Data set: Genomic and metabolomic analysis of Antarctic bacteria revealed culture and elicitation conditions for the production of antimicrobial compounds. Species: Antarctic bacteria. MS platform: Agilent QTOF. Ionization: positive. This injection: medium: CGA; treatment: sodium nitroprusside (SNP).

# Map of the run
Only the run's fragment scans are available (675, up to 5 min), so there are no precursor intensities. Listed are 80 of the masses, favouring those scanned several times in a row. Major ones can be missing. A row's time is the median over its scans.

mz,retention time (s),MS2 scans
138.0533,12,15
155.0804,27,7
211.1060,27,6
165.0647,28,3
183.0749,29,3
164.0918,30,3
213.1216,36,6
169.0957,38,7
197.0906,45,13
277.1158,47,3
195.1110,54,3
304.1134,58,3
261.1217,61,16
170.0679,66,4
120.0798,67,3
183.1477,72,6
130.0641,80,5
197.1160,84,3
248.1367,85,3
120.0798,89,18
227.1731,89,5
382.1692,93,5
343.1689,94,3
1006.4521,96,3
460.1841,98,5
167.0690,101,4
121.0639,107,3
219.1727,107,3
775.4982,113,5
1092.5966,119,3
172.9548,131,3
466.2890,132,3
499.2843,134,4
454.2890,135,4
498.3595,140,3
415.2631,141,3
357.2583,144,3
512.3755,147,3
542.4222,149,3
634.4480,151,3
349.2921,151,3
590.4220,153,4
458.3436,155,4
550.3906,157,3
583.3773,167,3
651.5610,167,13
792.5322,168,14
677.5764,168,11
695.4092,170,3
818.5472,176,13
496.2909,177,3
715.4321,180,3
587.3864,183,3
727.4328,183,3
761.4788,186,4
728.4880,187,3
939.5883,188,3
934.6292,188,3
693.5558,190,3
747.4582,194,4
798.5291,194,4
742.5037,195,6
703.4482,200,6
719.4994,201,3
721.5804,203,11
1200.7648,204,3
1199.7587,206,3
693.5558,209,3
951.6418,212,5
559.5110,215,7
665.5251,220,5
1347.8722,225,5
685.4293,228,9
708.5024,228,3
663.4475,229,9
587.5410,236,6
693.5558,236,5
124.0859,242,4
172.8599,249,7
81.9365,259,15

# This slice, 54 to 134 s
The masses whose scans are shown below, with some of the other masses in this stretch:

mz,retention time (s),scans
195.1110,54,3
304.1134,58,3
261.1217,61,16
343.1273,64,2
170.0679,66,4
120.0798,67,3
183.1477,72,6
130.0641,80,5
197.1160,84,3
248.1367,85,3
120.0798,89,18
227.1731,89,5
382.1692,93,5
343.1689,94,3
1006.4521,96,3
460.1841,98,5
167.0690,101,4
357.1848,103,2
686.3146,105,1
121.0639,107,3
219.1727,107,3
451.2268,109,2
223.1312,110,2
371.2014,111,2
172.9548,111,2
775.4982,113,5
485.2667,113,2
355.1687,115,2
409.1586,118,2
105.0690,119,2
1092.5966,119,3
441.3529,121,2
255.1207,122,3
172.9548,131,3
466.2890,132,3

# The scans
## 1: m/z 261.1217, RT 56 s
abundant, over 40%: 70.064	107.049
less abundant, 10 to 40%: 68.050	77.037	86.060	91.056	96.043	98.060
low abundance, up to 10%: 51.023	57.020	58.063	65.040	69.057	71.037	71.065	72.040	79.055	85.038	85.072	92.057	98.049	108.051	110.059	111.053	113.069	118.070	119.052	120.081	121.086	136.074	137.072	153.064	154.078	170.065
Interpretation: Ion C14H17N2O3+, likely [M+H]+ of C14H16N2O3; structure open. Estimated probability 0.88. Class: Carboxylic acids and derivatives. A better scan would help confirm this.
Chance of each structure for C14H16N2O3 [M+H]+:
cyclo(Phe-4-Hyp), O=C1C(Cc2ccccc2)N=C(O)C2CC(O)CN12, p=0.23
cyclo(-L-Phe-D-6-Hyp), O=C1C(Cc2ccccc2)N=C(O)C2(O)CCCN12, p=0.17
3S-hydroxylcyclo(S-Pro-S-Phe), O=C1NC(Cc2ccccc2)C(=O)N2C(O)CCC12, p=0.07
O=C1NC(Cc2ccccc2)C(=O)N2CCC(O)C12, p=0.07
not listed, p=0.46
Fragment ions:
68.050 C4H6N+
70.064 C4H8N+
77.037 C6H5+
86.060 C4H8NO+
91.056 C7H7+
96.043 C5H6NO+
98.060 C5H8NO+
107.049 C7H7O+
120.081 C8H10N+
136.074 C8H10NO+
137.072 C7H9N2O+

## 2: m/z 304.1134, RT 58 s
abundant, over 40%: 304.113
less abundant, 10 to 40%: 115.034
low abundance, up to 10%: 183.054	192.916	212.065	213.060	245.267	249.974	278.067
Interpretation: Best ion formula, uncertain: C14H19NNaO5+. A better scan would help confirm this.

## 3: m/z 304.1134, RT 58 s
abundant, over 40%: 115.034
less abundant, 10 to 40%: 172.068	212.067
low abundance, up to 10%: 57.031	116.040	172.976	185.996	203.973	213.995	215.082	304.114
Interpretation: Best ion formula, uncertain: C14H19NNaO5+. A better scan would help confirm this. Much of the strong signal is not assigned to this ion.

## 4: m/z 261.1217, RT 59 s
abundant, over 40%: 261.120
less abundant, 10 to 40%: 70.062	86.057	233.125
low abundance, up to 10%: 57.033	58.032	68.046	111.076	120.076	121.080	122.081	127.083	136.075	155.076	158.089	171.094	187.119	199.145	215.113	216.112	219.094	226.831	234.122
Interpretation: The ion is C14H17N2O3+. A better scan would help confirm this.

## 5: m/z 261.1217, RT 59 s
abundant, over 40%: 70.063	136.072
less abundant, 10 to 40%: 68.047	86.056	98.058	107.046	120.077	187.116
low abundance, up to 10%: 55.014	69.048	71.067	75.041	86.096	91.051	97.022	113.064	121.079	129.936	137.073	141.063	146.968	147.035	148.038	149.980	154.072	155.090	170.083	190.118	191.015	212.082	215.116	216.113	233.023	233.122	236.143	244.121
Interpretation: [M+H]+ of C14H16N2O3; a weak lead is cyclo(tyrosyl-prolyl), O=C1NC(Cc2ccc(O)cc2)C(=O)N2CCCC12 or something close to it. Estimated probability 0.69. Class: Carboxylic acids and derivatives.
Chance of each structure for C14H16N2O3 [M+H]+:
cyclo(tyrosyl-prolyl), O=C1NC(Cc2ccc(O)cc2)C(=O)N2CCCC12, p=0.35
O=C1NC(Cc2ccccc2O)C(=O)N2CCCC12 (in silico), p=0.06
O=C1NC(Cc2cccc(O)c2)C(=O)N2CCCC12 (in silico), p=0.05
not listed, p=0.54
Fragment ions:
70.063 C4H8N+
91.051 C2H7N2O2+
107.046 C2H7N2O3+
215.116 C13H15N2O+

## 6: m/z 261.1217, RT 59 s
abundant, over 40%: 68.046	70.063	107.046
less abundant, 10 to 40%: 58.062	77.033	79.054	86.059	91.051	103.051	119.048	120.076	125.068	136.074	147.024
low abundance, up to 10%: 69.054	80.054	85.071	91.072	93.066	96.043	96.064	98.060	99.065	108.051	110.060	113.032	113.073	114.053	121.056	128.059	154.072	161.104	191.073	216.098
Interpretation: [M+H]+ of C14H16N2O3; a weak lead is cyclo(tyrosyl-prolyl), O=C1NC(Cc2ccc(O)cc2)C(=O)N2CCCC12 or something close to it. Estimated probability 0.54. Class: Carboxylic acids and derivatives. A better scan would help confirm this.
Fragment ions:
70.063 C4H8N+
79.054 C6H7+
86.059 C4H8NO+
91.051 C2H7N2O2+
96.043 C5H6NO+
98.060 C5H8NO+
103.051 C3H7N2O2+
107.046 C2H7N2O3+
110.060 C6H8NO+
119.048 C8H7O+

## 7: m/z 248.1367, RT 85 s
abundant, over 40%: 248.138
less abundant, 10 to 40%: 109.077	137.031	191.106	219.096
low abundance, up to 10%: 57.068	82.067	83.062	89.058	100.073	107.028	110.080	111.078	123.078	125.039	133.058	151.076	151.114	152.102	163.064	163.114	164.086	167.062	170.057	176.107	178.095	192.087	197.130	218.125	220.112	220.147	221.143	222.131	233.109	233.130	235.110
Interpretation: Mass differences fit CH2O to 218.125. Small ions: 109.077 C6H9N2+.

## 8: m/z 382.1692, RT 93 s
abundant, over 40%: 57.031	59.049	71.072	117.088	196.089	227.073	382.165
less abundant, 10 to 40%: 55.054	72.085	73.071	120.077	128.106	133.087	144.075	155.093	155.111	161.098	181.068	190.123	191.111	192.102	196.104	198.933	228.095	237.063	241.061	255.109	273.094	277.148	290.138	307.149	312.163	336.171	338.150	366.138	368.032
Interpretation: Small ions: 144.075 C5H10N3O2+, 59.049 C3H7O+, 55.054 C4H7+.

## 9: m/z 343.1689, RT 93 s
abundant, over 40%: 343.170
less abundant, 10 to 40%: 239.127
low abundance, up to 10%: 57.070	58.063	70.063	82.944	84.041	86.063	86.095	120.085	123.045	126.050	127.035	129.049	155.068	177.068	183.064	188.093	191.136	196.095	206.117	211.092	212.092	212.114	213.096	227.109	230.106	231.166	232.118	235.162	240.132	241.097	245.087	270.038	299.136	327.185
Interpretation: Small ions: 86.095 C5H12N+, 57.070 C4H9+.

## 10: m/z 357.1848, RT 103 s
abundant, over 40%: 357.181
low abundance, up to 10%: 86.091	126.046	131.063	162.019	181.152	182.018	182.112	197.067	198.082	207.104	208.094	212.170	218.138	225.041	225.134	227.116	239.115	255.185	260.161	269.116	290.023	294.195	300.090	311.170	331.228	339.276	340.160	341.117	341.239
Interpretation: Mass differences fit NH3 to 340.160, C6H8O6 to 181.152.

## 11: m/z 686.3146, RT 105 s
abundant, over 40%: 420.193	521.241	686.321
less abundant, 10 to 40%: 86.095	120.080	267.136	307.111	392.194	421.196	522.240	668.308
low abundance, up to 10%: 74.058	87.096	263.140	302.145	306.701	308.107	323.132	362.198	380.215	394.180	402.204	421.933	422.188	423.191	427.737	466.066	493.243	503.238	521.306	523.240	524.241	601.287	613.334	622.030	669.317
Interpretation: Mass differences fit H2O to 668.308. Small ions: 86.095 C5H12N+. Formula candidates: C36H48NO12+ 0.19.

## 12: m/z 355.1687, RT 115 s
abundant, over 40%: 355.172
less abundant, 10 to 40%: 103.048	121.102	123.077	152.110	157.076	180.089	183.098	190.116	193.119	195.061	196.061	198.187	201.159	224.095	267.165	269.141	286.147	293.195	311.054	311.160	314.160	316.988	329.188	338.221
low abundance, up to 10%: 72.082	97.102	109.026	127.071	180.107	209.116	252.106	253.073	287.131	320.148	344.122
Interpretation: The ion is C16H28NaO7+. A better scan would help confirm this. Much of the strong signal is not assigned to this ion.

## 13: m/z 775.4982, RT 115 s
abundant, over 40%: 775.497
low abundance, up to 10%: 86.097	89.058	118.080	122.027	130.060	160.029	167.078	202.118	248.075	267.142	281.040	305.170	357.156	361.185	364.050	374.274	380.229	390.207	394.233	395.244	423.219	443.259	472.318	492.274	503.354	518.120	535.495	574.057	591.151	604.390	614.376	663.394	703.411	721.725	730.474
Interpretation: Mass differences fit CH3NO to 730.474. Small ions: 89.058 C4H9O2+, 86.097 C5H12N+.

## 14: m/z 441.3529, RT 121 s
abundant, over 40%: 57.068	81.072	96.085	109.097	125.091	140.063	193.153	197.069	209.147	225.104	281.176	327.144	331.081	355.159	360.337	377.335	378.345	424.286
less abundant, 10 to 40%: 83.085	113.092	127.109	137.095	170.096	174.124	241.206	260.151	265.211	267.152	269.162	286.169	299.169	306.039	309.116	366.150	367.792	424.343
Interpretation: Mass differences fit CH2O2 + H2O to 377.335. Small ions: 83.085 C6H11+.

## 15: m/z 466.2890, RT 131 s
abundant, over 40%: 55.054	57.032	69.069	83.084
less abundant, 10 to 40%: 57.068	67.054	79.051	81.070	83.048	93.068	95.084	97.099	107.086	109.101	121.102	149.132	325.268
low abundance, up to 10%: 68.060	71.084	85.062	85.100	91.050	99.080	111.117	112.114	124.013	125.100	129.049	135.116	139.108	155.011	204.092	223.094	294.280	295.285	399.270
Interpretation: The ion is C22H45NO7P+. Estimated probability 0.98. Class: Glycerophospholipids.
Fragment ions:
55.054 C4H7+
57.032 C3H5O+
57.068 C4H9+
67.054 C5H7+
69.069 C5H9+
71.084 C5H11+
81.070 C6H9+
83.048 C5H7O+
83.084 C6H11+
85.100 C6H13+
95.084 C7H11+
99.080 C6H11O+
107.086 C8H11+
109.101 C8H13+
121.102 C9H13+
135.116 C10H15+
149.132 C11H17+
223.094 C12H15O4+
294.280 C19H36NO+

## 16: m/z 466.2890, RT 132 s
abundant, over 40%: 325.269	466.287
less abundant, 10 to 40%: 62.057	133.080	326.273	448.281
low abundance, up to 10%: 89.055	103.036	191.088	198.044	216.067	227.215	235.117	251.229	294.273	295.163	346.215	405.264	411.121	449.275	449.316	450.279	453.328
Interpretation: lysophosphatidylethanolamine; LPE 17:1; C22H44NO7P; [M+H]+.
Fragment ions:
295.163 C13H28O5P+
448.281 C22H43NO6P+
466.287 C22H45NO7P+ precursor

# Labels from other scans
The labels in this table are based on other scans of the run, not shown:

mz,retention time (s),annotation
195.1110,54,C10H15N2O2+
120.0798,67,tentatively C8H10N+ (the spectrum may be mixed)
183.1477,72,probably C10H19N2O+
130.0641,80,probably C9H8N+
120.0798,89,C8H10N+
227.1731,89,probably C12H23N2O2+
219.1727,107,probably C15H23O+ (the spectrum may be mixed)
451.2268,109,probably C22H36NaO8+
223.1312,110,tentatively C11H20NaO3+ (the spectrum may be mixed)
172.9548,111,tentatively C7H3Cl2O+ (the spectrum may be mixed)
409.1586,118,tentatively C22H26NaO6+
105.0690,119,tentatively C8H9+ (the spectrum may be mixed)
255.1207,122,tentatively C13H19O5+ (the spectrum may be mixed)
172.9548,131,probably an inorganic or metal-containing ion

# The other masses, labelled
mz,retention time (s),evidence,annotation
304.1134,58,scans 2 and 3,tentatively C14H19NNaO5+
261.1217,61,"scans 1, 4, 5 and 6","tentatively cyclo(tyrosyl-prolyl) or an isomer, C14H16N2O3 [M+H]+"
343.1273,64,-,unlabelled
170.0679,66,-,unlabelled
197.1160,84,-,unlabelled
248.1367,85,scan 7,unlabelled
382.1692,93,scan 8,unlabelled
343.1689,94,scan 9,unlabelled
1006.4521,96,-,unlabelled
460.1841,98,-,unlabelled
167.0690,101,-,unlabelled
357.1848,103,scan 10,unlabelled
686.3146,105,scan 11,unlabelled
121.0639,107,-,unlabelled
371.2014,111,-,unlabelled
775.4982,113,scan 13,unlabelled
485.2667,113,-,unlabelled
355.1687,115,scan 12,probably C16H28NaO7+ (the spectrum may be mixed)
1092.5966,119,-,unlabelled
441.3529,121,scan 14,unlabelled
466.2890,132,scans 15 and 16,"LPE 17:1, C22H44NO7P [M+H]+"